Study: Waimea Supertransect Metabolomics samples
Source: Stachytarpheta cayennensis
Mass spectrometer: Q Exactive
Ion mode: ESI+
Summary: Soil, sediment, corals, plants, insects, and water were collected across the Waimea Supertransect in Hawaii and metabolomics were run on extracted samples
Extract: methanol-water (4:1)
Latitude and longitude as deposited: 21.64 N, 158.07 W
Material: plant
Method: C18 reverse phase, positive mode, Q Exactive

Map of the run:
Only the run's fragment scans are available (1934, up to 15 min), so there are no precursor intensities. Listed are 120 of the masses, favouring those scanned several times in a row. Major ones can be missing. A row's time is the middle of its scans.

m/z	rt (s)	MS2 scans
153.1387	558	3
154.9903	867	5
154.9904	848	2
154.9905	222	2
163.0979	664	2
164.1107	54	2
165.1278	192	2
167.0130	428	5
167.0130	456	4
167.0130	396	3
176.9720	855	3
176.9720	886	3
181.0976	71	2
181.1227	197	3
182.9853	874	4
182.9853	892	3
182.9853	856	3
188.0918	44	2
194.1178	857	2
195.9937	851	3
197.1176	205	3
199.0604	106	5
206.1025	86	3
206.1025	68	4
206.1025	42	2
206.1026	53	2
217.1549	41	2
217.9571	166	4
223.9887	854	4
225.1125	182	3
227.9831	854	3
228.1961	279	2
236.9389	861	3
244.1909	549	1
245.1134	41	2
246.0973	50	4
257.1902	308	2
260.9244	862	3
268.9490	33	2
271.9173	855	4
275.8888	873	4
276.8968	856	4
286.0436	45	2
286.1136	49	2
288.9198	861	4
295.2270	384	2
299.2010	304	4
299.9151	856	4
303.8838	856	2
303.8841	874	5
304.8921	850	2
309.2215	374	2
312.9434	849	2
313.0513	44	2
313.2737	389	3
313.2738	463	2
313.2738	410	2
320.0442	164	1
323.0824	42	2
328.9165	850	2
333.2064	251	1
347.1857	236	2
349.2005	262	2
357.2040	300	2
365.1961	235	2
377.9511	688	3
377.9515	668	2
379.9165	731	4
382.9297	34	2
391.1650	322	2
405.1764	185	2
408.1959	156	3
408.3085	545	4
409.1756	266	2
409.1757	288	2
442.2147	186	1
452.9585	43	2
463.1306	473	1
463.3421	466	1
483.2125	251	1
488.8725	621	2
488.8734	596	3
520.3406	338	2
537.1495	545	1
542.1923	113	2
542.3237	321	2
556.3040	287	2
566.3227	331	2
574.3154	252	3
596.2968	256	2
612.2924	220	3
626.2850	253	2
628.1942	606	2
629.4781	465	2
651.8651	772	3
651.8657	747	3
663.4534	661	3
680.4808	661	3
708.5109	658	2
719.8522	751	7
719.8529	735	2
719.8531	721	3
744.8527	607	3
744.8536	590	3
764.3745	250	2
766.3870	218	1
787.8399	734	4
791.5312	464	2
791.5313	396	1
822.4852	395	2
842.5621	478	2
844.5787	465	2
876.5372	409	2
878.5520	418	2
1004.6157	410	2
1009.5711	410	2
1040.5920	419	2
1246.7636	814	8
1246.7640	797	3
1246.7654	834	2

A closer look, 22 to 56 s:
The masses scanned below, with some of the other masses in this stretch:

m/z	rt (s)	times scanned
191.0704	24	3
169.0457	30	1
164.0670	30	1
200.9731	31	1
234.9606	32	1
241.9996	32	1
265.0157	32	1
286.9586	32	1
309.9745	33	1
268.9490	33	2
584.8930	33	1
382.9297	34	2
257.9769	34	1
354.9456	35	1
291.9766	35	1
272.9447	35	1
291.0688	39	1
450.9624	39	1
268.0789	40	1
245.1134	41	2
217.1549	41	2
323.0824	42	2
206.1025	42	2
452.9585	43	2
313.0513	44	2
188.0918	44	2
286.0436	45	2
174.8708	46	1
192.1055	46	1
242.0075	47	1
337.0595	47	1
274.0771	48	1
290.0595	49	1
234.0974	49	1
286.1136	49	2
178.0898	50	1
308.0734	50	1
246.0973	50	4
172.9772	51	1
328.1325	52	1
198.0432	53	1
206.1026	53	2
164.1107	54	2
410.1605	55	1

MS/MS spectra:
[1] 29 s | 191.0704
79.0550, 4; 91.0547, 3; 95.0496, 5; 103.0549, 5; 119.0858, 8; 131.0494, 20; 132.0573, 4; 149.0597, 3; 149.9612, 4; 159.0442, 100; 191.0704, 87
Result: The ion is C11H11O3+. Estimated probability 1.00.
Peak formulas, by exact mass: 95.0496 = C6H7O+ (C5H4O2 lost); 103.0549 = C8H7+ (C3H4O3 lost); 119.0858 = C9H11+ (C2O3 lost); 131.0494 = C9H7O+ (C2H4O2 lost); 159.0442 = C10H7O2+ (CH4O lost); 191.0704 = precursor

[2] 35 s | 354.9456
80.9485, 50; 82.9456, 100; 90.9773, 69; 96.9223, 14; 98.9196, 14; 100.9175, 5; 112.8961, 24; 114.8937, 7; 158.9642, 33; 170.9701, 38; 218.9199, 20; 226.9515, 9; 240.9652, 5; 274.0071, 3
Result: Reads as inorganic or metal-containing ion. Estimated probability 0.65.

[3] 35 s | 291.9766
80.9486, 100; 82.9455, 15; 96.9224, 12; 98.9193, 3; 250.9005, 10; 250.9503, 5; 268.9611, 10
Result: Reads as inorganic or metal-containing ion. Estimated probability 0.80.

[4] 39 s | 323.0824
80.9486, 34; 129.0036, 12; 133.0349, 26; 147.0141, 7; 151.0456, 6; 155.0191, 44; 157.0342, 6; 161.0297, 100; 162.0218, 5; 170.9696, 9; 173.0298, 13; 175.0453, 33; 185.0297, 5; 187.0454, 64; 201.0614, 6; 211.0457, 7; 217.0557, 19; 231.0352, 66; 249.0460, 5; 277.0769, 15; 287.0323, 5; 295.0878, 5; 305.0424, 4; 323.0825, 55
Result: Losses from the precursor: CH2O2 to 277.0769, C6H10O5 to 161.0297.

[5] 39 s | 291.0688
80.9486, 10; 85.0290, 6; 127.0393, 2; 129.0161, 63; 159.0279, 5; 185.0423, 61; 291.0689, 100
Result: Likely formula C9H16O9 ([M+Na]+, ion C9H16NaO9+). Estimated probability 1.00.
Peak formulas, by exact mass: 85.0290 = C4H5O2+; 129.0161 = C3H6NaO4+ (C6H10O5 lost); 159.0279 = C4H8NaO5+ (C5H8O4 lost); 185.0423 = C6H10NaO5+ (C3H6O4 lost); 291.0689 = precursor
Ranked candidates for C9H16O9 [M+Na]+: 0.16 2-(beta-mannosyl)-glyceric acid, O=C(O)C(CO)OC1OC(CO)C(O)C(O)C1O; 0.04 beta-mannosylglycerate, O=C(OC1OC(CO)C(O)C(O)C1O)C(O)CO; 0.80 none of these

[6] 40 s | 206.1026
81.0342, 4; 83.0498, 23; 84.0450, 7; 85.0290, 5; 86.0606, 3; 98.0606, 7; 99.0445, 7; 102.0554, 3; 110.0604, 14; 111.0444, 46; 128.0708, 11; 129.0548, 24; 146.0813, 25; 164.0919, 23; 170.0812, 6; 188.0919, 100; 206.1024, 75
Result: Likely formula C8H15NO5 ([M+H]+, ion C8H16NO5+). Estimated probability 0.88.
Peak formulas, by exact mass: 81.0342 = C5H5O+; 83.0498 = C5H7O+ (C3H9NO4 lost); 84.0450 = C4H6NO+ (C4H10O4 lost); 85.0290 = C4H5O2+ (C4H11NO3 lost); 98.0606 = C5H8NO+ (C3H8O4 lost); 99.0445 = C5H7O2+ (C3H9NO3 lost); 110.0604 = C6H8NO+; 111.0444 = C6H7O2+; 128.0708 = C6H10NO2+ (C2H6O3 lost); 129.0548 = C6H9O3+ (C2H7NO2 lost); 146.0813 = C6H12NO3+ (C2H4O2 lost); 164.0919 = C6H14NO4+ (C2H2O lost); 170.0812 = C8H12NO3+ (2 H2O lost); 188.0919 = C8H14NO4+ (H2O lost); 206.1024 = precursor
Ranked candidates: 0.24 1-Deoxy-N-acetylglucosamine, CC(=O)NC1COC(CO)C(O)C1O as [M+H]+; 0.08 N-(1,3,4,5,6-pentahydroxyhexan-2-yl)acetamide, CC(=O)NC(CO)C(O)C(O)C(O)CO as [M+H-H2O]+; 0.07 CC(=O)NC1C(O)COC(CO)C1O as [M+H]+; 0.06 CC(=O)NCC1OC(CO)C(O)C1O as [M+H]+; 0.05 CC(=O)NC1COC(C(O)CO)C1O as [M+H]+; 0.50 none of these

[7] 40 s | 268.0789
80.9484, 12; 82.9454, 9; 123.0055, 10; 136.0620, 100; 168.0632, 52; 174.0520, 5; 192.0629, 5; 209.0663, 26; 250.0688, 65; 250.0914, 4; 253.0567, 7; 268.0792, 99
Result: Likely formula C10H15NO6 ([M+Na]+, ion C10H15NNaO6+). This ion alone may not settle the call. Estimated probability 0.91.
Peak formulas, by exact mass: 123.0055 = C4H4NaO3+ (C6H11NO3 lost); 168.0632 = C6H11NNaO3+ (C4H4O3 lost); 192.0629 = C8H11NNaO3+ (C2H4O3 lost); 250.0688 = C10H13NNaO5+ (H2O lost); 268.0792 = precursor

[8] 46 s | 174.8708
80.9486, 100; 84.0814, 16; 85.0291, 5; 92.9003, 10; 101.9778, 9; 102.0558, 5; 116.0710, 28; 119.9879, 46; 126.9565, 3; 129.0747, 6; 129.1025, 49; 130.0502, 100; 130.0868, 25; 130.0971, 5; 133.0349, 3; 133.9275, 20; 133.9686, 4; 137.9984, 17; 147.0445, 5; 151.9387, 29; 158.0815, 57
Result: No annotation.

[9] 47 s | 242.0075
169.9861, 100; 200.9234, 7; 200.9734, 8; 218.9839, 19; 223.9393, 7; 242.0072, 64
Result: Reads as inorganic or metal-containing ion. Estimated probability 0.65.

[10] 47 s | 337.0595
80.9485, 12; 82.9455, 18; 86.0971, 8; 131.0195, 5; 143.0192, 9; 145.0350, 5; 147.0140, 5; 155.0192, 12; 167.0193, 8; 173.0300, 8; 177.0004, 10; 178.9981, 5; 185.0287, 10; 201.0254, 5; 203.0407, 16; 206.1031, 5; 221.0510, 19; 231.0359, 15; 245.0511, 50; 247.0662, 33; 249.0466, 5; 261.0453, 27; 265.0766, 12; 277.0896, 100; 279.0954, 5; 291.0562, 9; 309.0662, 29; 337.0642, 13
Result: Losses from the precursor: CO to 309.0662. Fragments with one fitting formula: 86.0971 C5H12N+.

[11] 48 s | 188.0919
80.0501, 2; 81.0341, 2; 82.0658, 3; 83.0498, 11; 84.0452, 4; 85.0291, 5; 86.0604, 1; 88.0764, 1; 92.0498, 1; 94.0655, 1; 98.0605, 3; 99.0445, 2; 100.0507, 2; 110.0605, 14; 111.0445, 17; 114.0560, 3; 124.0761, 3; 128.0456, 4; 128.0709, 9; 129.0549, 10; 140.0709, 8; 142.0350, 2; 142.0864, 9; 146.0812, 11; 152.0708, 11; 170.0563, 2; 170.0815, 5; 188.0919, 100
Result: Comes out with scan 6, and the two masses fit one molecule, C8H15NO5, as [M+H]+ there and [M+H-H2O]+ here. The ion is then C8H14NO4+.
Peak formulas, by exact mass: 80.0501 = C5H6N+ (C3H8O4 lost); 81.0341 = C5H5O+ (C3H9NO3 lost); 82.0658 = C5H8N+ (C3H6O4 lost); 83.0498 = C5H7O+ (C3H7NO3 lost); 84.0452 = C4H6NO+ (C4H8O3 lost); 85.0291 = C4H5O2+ (C4H9NO2 lost); 86.0604 = C4H8NO+ (C4H6O3 lost); 88.0764 = C4H10NO+ (C4H4O3 lost); 92.0498 = C6H6N+; 94.0655 = C6H8N+ (C2H6O4 lost); 98.0605 = C5H8NO+ (C3H6O3 lost); 99.0445 = C5H7O2+ (C3H7NO2 lost); 110.0605 = C6H8NO+ (C2H6O3 lost); 111.0445 = C6H7O2+ (C2H7NO2 lost); 114.0560 = C5H8NO2+ (C3H6O2 lost); 124.0761 = C7H10NO+ (CH2O2 + H2O lost); 128.0709 = C6H10NO2+ (C2H4O2 lost); 129.0549 = C6H9O3+ (C2H5NO lost); 140.0709 = C7H10NO2+ (CH4O2 lost); 142.0864 = C7H12NO2+ (CH2O2 lost); 146.0812 = C6H12NO3+ (C2H2O lost); 152.0708 = C8H10NO2+ (2 H2O lost); 170.0815 = C8H12NO3+ (H2O lost); 188.0919 = precursor

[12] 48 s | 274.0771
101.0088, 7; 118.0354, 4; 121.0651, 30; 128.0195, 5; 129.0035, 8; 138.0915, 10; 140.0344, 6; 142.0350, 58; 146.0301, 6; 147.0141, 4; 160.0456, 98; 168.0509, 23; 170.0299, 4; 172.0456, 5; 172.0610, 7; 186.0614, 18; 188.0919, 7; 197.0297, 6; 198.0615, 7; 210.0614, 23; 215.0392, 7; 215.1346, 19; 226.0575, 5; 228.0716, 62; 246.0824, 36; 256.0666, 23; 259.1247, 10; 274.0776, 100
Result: Losses from the precursor: CO to 246.0824, CH2O2 to 228.0716, CH2O2 + H2O to 210.0614, C5H8O4 to 142.0350.

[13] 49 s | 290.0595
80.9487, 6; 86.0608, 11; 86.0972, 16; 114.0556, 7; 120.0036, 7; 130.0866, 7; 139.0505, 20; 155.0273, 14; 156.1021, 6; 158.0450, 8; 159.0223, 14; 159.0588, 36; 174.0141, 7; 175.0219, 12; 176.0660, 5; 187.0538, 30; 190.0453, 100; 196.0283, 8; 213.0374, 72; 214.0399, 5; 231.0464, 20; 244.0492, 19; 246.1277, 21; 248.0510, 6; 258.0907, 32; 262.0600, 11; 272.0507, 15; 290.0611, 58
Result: C13H12N3O3S+ fits the precursor's mass; [M+H]+ of C13H11N3O3S. Structure not assigned.
Peak formulas, by exact mass: 114.0556 = C5H8NO2+ (C8H4N2OS lost); 139.0505 = C6H7N2O2+ (C7H5NOS lost); 155.0273 = C6H7N2OS+ (C7H5NO2 lost); 159.0223 = C5H7N2O2S+ (C8H5NO lost); 175.0219 = C10H7OS+ (C3H5N3O2 lost); 190.0453 = C11H10OS+•; 231.0464 = C11H9N3OS+•; 272.0507 = C13H10N3O2S+ (H2O lost); 290.0611 = precursor

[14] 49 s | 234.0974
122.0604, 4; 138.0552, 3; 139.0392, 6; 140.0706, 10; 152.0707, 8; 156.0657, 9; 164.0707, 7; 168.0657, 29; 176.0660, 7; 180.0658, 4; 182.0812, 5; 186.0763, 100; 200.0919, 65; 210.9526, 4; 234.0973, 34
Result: Likely formula C9H15NO6 ([M+H]+, ion C9H16NO6+). Estimated probability 0.74.
Peak formulas, by exact mass: 122.0604 = C7H8NO+; 139.0392 = C7H7O3+; 140.0706 = C7H10NO2+ (C2H6O4 lost); 152.0707 = C8H10NO2+; 156.0657 = C7H10NO3+ (C2H6O3 lost); 168.0657 = C8H10NO3+; 180.0658 = C9H10NO3+ (3 H2O lost); 186.0763 = C8H12NO4+ (CH4O2 lost); 234.0973 = precursor

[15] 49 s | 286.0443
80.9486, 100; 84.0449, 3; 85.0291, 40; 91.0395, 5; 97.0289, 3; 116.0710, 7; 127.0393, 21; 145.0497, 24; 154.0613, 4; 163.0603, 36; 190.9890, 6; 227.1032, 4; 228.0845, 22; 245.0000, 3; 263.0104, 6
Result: Fragments with one fitting formula: 127.0393 C6H7O3+, 91.0395 C3H7O3+, 85.0291 C4H5O2+.

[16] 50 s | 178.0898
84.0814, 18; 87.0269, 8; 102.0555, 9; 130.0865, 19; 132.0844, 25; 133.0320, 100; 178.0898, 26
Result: Likely formula C7H15NO2S ([M+H]+, ion C7H16NO2S+). Estimated probability 1.00.
Peak formulas, by exact mass: 84.0814 = C5H10N+ (C2H6O2S lost); 87.0269 = C4H7S+ (C3H9NO2 lost); 102.0555 = C4H8NO2+ (C3H8S lost); 130.0865 = C6H12NO2+ (CH4S lost); 132.0844 = C6H14NS+ (CH2O2 lost); 133.0320 = C5H9O2S+ (C2H7N lost); 178.0898 = precursor
Ranked candidates for C7H15NO2S [M+H]+: 0.35 2-(dimethylamino)-4-methylsulfanylbutanoic acid, CSCCC(C(=O)O)N(C)C; 0.06 2-(ethylamino)-4-methylsulfanylbutanoic acid, CCNC(CCSC)C(=O)O; 0.59 none of these

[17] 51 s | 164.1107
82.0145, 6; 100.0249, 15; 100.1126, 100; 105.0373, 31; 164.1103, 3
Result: Likely formula C7H17NOS ([M+H]+, ion C7H18NOS+). Estimated probability 0.97.
Peak formulas, by exact mass: 100.1126 = C6H14N+ (CH4OS lost); 105.0373 = C4H9OS+ (C3H9N lost); 164.1103 = precursor
Ranked candidates for C7H17NOS [M+H]+: 0.12 3-methylsulfinyl-N-propylpropan-1-amine, CCCNCCCS(C)=O; 0.04 3-methylsulfinyl-N-propan-2-ylpropan-1-amine, CC(C)NCCCS(C)=O; 0.84 none of these

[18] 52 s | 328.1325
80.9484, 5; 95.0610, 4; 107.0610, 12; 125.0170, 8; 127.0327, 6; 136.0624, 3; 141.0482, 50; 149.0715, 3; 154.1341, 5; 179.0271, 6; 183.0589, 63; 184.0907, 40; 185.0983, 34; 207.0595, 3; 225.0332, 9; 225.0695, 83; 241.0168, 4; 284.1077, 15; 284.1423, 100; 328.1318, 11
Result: Losses from the precursor: CO2 to 284.1423. Fragments with one fitting formula: 154.1341 C8H16N3+, 107.0610 C6H7N2+.

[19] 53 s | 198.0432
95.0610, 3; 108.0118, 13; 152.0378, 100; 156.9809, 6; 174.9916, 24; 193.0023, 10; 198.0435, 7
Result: Likely formula C5H11NO5S ([M+H]+, ion C5H12NO5S+). Estimated probability 0.93.
Peak formulas, by exact mass: 108.0118 = C2H6NO2S+ (C3H6O3 lost); 152.0378 = C4H10NO3S+ (CH2O2 lost); 198.0435 = precursor
Ranked candidates for C5H11NO5S [M+H]+: 0.19 Tauropine, CC(NCCS(=O)(=O)O)C(=O)O; 0.81 none of these

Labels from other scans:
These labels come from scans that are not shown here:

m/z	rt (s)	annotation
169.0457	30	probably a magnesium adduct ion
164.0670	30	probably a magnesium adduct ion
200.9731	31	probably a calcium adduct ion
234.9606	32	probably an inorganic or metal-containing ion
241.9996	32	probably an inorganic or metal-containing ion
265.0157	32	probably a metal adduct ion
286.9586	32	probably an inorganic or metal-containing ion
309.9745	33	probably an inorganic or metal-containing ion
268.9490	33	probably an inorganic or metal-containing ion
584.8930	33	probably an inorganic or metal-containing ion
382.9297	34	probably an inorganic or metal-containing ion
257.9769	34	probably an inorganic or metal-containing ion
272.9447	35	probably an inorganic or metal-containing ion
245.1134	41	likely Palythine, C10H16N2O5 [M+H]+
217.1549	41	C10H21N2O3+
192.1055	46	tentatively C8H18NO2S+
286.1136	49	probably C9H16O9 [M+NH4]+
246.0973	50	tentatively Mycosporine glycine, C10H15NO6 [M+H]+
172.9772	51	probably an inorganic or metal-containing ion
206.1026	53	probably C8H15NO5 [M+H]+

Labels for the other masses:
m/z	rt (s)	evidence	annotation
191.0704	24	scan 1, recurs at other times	C11H11O3+ (perhaps background, or a peak's tail)
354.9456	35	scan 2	probably an inorganic or metal-containing ion
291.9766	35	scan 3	probably an inorganic or metal-containing ion
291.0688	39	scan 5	probably C9H16O9 [M+Na]+
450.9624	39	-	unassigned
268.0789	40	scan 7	probably C10H15NO6 [M+Na]+
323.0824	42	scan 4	unassigned
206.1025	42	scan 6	probably C8H15NO5 [M+H]+
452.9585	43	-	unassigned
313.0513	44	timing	probably [M+2Na-H]+ of the molecule that gives 291.0688 (C9H16O9)
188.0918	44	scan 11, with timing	probably [M+H-H2O]+ of the molecule that gives 206.1025 (C8H15NO5)
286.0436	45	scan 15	unassigned
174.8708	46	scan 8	unassigned
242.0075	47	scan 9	probably an inorganic or metal-containing ion
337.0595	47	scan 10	unassigned
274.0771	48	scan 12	unassigned
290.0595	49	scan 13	probably C13H11N3O3S [M+H]+
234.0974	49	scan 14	probably C9H15NO6 [M+H]+
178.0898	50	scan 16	probably C7H15NO2S [M+H]+
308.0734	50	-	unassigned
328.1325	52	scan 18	unassigned
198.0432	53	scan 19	probably C5H11NO5S [M+H]+
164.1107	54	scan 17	probably C7H17NOS [M+H]+
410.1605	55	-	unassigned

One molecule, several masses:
- At 39 s, 2 masses probably come from one molecule, C9H16O9: 291.0688 [M+Na]+ and 313.0513 [M+2Na-H]+.
- At 42 s, 2 masses probably come from one molecule, C8H15NO5: 206.1025 [M+H]+ and 188.0918 [M+H-H2O]+.